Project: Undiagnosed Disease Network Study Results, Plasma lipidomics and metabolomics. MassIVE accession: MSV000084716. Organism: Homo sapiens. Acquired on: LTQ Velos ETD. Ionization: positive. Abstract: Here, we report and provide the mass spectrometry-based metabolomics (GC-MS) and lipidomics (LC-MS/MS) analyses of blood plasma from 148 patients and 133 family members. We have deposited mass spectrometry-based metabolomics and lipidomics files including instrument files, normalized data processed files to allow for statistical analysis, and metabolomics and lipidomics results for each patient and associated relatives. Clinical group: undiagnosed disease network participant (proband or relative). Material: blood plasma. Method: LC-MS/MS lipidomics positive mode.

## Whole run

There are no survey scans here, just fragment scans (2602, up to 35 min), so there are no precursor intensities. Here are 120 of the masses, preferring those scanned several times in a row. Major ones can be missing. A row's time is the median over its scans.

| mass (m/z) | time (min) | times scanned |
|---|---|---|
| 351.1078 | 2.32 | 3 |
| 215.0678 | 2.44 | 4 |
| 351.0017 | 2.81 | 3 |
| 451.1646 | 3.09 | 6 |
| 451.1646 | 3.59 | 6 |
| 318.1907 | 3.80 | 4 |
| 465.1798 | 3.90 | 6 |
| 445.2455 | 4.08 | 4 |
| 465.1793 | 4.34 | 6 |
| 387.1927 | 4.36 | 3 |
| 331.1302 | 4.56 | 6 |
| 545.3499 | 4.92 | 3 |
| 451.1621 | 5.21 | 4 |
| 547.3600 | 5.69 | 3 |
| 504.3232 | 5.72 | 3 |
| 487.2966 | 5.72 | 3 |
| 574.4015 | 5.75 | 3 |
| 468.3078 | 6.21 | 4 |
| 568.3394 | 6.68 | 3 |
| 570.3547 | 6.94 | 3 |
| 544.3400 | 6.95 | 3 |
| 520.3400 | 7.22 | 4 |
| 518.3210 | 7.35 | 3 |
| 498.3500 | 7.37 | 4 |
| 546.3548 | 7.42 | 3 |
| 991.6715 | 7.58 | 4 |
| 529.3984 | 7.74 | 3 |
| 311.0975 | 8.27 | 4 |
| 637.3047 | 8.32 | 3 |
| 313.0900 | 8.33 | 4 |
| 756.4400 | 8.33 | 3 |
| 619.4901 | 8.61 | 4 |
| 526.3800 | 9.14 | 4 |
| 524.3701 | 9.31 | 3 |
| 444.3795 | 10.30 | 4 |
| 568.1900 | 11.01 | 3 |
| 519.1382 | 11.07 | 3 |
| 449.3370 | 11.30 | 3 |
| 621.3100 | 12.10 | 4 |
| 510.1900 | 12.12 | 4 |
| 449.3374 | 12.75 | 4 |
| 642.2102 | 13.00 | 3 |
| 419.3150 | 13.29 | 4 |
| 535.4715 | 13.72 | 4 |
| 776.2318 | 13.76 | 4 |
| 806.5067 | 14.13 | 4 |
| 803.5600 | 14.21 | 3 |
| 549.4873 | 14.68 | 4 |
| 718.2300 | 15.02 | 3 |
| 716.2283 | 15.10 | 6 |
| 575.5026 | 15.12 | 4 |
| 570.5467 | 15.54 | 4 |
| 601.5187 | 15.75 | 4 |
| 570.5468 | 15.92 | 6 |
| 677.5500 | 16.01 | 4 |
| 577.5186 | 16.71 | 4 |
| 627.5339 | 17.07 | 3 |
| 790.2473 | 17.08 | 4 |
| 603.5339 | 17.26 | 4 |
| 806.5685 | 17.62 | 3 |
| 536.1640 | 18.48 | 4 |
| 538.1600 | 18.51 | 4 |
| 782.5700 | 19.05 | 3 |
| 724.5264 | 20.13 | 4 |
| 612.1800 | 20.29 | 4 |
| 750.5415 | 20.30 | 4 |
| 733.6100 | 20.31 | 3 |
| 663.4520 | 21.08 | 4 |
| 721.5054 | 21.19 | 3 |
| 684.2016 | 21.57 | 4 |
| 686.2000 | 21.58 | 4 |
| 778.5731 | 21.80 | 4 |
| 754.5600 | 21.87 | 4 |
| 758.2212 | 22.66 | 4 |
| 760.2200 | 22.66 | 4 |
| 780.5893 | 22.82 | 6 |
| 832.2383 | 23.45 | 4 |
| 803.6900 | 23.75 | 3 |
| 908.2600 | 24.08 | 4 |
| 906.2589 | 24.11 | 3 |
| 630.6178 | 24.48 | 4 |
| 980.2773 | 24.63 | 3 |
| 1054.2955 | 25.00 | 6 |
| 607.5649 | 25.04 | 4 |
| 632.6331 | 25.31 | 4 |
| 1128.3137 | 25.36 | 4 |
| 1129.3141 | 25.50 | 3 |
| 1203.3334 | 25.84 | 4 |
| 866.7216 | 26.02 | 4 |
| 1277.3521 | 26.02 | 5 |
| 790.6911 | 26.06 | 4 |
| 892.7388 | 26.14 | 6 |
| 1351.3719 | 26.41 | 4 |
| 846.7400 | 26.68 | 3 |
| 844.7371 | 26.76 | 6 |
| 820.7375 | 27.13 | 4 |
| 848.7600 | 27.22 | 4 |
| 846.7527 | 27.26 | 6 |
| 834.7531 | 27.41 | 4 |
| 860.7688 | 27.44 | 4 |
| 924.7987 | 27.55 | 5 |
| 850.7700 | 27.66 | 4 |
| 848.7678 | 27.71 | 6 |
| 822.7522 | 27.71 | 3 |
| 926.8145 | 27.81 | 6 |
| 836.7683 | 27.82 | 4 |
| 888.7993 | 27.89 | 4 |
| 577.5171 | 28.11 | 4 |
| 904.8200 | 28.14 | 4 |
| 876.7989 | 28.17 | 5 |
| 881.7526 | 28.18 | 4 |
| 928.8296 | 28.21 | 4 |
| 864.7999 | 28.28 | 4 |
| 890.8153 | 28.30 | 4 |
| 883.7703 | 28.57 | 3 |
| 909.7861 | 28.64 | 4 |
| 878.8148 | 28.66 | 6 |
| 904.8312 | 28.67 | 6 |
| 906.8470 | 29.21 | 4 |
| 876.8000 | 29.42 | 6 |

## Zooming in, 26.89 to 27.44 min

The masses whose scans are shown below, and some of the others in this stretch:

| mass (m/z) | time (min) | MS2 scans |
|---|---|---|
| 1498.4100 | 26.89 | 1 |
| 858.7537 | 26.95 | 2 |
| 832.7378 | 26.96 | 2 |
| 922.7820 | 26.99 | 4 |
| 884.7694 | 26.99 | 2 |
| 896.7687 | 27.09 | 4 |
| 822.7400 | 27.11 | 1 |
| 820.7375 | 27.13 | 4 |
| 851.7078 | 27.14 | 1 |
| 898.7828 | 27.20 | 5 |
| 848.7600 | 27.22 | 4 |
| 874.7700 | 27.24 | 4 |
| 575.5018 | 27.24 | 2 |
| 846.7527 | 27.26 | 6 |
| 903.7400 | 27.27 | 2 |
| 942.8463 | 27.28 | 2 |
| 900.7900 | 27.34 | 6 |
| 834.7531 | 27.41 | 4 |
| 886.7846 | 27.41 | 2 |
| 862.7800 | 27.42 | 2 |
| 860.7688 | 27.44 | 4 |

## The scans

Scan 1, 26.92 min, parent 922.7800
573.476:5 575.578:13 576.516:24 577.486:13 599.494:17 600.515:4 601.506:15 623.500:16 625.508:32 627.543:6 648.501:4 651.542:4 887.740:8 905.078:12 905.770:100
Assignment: The ion is C59H104NO6+. This scan alone may not settle the call.

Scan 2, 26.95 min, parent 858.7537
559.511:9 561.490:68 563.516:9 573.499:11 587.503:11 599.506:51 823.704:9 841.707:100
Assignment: [M+NH4]+ of TG 51:4, C54H96O6 (rule-based lipid annotation). Sum composition; the individual chains are not resolved.
Annotated peaks: 587.503 = C38H67O4+

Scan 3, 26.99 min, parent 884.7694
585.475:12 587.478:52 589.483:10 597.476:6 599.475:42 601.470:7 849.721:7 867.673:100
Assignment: Best ion formula, uncertain: C56H102NO6+. This scan alone may not settle the call. Some main peaks are unassigned, so the spectrum may be mixed.

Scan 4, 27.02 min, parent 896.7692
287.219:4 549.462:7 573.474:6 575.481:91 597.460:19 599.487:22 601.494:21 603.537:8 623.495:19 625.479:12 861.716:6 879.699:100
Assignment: The ion is C57H102NO6+. This scan alone may not settle the call. Some main peaks are unassigned, so the spectrum may be mixed.

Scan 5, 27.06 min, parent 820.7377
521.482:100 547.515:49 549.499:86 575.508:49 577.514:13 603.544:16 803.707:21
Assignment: The ion is C51H98NO6+. This scan alone may not settle the call.

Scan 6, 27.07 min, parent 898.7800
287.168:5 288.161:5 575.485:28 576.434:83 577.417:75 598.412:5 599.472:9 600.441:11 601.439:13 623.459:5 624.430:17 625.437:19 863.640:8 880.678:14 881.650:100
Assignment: Best ion formula, uncertain: C57H104NO6+. This scan alone may not settle the call. Some main peaks are unassigned, so the spectrum may be mixed.

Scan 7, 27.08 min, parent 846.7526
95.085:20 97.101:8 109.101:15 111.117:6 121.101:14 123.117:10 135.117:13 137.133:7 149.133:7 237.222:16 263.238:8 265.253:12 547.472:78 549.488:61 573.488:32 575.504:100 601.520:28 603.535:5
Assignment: triacylglycerol; TG 50:3; C53H96O6; [M+NH4]+.
Annotated peaks: 95.085 = C7H11+; 97.101 = C7H13+; 109.101 = C8H13+; 111.117 = C8H15+; 121.101 = C9H13+; 123.117 = C9H15+; 135.117 = C10H15+; 137.133 = C10H17+; 149.133 = C11H17+; 237.222 = C16H29O+; 263.238 = C18H31O+; 265.253 = C18H33O+; 547.472 = C35H63O4+; 549.488 = C35H65O4+; 573.488 = C37H65O4+; 575.504 = C37H67O4+; 601.520 = C39H69O4+; 603.535 = C39H71O4+

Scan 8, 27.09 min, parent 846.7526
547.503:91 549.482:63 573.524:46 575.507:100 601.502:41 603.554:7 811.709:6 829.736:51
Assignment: Best ion formula, uncertain: C53H100NO6+.

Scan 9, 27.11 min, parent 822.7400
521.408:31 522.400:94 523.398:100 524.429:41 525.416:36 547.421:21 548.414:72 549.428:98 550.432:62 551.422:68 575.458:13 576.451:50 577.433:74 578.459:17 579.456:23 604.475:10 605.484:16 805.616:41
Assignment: Best ion formula, uncertain: C51H98NO6+. What was isolated is the M+2 isotope of that ion.

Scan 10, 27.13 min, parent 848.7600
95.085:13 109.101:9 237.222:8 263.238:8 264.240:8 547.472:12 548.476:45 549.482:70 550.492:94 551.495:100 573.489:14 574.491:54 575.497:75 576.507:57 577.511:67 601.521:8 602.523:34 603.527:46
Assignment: The ion is C53H100NO6+. What was isolated is the M+2 isotope of that ion.

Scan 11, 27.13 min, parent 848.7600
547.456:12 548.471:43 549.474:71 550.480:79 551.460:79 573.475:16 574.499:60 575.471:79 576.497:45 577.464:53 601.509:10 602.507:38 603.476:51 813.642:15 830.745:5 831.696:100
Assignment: The ion is C53H100NO6+. What was isolated is the M+2 isotope of that ion.

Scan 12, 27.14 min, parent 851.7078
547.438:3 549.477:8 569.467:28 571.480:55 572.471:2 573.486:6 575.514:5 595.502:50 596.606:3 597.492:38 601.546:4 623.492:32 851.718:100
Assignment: The ion is C53H96NaO6+. This scan alone may not settle the call.

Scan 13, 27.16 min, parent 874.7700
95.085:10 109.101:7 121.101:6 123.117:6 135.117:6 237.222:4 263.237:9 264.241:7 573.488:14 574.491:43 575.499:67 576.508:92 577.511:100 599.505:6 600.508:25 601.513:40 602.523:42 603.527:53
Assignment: Fragments with one fitting formula: 135.117 C10H15+, 123.117 C9H15+, 121.101 C9H13+, 109.101 C8H13+, 95.085 C7H11+.

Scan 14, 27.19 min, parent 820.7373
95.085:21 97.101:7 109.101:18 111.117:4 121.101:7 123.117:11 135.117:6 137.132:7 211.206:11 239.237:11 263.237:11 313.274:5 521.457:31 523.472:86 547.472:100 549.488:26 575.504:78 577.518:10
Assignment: [M+NH4]+ of TG 48:2, C51H94O6 (rule-based lipid annotation). Only the total of carbons and double bonds is known.
Annotated peaks: 95.085 = C7H11+; 97.101 = C7H13+; 109.101 = C8H13+; 111.117 = C8H15+; 121.101 = C9H13+; 123.117 = C9H15+; 135.117 = C10H15+; 137.132 = C10H17+; 211.206 = C14H27O+; 239.237 = C16H31O+; 263.237 = C18H31O+; 313.274 = C19H37O3+; 521.457 = C33H61O4+; 523.472 = C33H63O4+; 547.472 = C35H63O4+; 549.488 = C35H65O4+; 575.504 = C37H67O4+; 577.518 = C37H69O4+

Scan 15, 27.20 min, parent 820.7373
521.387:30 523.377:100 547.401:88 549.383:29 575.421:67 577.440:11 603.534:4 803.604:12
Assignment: Best ion formula, uncertain: C51H98NO6+. This scan alone may not settle the call. Some main peaks are unassigned, so the spectrum may be mixed.

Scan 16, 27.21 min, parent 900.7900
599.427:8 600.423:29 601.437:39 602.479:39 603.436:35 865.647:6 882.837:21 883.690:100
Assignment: Best ion formula, uncertain: C57H104NO6+. What was isolated is the M+2 isotope of that ion.

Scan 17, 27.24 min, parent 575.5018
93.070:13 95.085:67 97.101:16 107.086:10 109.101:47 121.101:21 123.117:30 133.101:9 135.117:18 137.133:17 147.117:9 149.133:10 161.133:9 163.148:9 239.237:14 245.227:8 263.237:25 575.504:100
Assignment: The ion is C37H67O4+. Likely class: Glycerolipids.
Annotated peaks: 93.070 = C7H9+; 95.085 = C7H11+; 97.101 = C7H13+; 107.086 = C8H11+; 109.101 = C8H13+; 121.101 = C9H13+; 123.117 = C9H15+; 133.101 = C10H13+; 135.117 = C10H15+; 137.133 = C10H17+; 147.117 = C11H15+; 149.133 = C11H17+; 161.133 = C12H17+; 163.148 = C12H19+; 239.237 = C16H31O+; 245.227 = C18H29+; 263.237 = C18H31O+; 575.504 = C37H67O4+ precursor

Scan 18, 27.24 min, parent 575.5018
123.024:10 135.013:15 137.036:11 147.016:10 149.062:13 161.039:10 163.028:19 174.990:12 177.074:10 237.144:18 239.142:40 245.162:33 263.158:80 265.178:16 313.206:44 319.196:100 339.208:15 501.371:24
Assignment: The ion is C37H67O4+. This scan alone may not settle the call. Some main peaks are unassigned, so the spectrum may be mixed.

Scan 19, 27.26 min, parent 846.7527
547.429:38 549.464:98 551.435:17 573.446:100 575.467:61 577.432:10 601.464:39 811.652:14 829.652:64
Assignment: The ion is C53H100NO6+. This scan alone may not settle the call. Some main peaks are unassigned, so the spectrum may be mixed.

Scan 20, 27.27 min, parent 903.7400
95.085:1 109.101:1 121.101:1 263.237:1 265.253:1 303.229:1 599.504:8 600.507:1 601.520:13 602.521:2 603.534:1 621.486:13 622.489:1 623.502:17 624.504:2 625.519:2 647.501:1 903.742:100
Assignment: Likely formula C57H100O6 ([M+Na]+, ion C57H100NaO6+). Likely class: Glycerolipids.
Annotated peaks: 95.085 = C7H11+; 109.101 = C8H13+; 121.101 = C9H13+; 263.237 = C18H31O+; 265.253 = C18H33O+; 303.229 = C18H32NaO2+; 599.504 = C39H67O4+; 601.520 = C39H69O4+; 647.501 = C41H68NaO4+; 903.742 = C57H100NaO6+ precursor

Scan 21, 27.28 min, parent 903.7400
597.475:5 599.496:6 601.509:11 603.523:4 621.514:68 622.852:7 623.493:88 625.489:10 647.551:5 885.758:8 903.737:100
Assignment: The ion is C57H100NaO6+. This scan alone may not settle the call.

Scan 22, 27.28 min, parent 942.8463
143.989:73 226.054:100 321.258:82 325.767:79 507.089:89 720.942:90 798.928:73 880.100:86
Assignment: Best ion formula, uncertain: C60H112NO6+.

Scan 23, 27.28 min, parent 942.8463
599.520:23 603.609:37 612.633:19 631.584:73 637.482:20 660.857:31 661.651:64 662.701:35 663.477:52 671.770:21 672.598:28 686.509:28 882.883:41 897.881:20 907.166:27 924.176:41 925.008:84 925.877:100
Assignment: Best ion formula, uncertain: C60H112NO6+.

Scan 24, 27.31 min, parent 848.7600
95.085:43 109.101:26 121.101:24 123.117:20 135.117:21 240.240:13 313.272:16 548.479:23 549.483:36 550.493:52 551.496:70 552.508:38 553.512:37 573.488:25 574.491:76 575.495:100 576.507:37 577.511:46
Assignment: The ion is C53H100NO6+. What was isolated is the M+2 isotope of that ion.

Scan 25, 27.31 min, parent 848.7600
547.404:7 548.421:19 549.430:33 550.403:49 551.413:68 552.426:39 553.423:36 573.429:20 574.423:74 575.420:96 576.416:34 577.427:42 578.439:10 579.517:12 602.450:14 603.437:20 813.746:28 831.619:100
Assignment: Best ion formula, uncertain: C53H100NO6+. What was isolated is the M+2 isotope of that ion.

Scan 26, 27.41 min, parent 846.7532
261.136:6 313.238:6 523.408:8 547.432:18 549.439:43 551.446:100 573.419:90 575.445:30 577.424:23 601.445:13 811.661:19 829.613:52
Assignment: The ion is C53H100NO6+. This scan alone may not settle the call. Some main peaks are unassigned, so the spectrum may be mixed.

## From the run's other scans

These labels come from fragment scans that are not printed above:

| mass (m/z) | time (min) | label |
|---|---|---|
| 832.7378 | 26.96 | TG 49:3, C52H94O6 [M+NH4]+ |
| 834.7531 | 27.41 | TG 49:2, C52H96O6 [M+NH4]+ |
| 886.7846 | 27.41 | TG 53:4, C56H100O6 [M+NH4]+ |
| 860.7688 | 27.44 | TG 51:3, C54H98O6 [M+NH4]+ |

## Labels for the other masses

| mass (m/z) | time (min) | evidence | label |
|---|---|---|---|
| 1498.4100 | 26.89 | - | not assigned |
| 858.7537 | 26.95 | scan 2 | TG 51:4, C54H96O6 [M+NH4]+ |
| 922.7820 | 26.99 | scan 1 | probably C59H104NO6+ |
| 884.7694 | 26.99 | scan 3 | tentatively C56H102NO6+ (the spectrum may be mixed) |
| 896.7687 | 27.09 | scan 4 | probably C57H102NO6+ (the spectrum may be mixed) |
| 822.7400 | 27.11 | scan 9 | perhaps an isotope peak of C51H98NO6+ |
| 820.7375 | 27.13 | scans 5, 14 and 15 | TG 48:2, C51H94O6 [M+NH4]+ |
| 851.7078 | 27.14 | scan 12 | probably C53H96NaO6+ |
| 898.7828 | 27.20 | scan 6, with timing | probably [M+NH4]+ of the molecule that gives 903.7400 (C57H100O6) |
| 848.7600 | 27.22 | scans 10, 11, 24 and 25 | perhaps an isotope peak of C53H100NO6+ |
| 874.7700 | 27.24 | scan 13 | not assigned |
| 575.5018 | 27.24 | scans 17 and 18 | C37H67O4+ |
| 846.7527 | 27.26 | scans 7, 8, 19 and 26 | TG 50:3, C53H96O6 [M+NH4]+ |
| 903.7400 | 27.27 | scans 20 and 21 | probably C57H100O6 [M+Na]+ |
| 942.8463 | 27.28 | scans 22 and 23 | tentatively C60H112NO6+ |
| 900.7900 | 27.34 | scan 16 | perhaps an isotope peak of C57H104NO6+ |
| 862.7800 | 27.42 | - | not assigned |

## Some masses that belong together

- At 27.27 min, 2 masses probably come from one molecule, C57H100O6: 903.7400 [M+Na]+ and 898.7828 [M+NH4]+.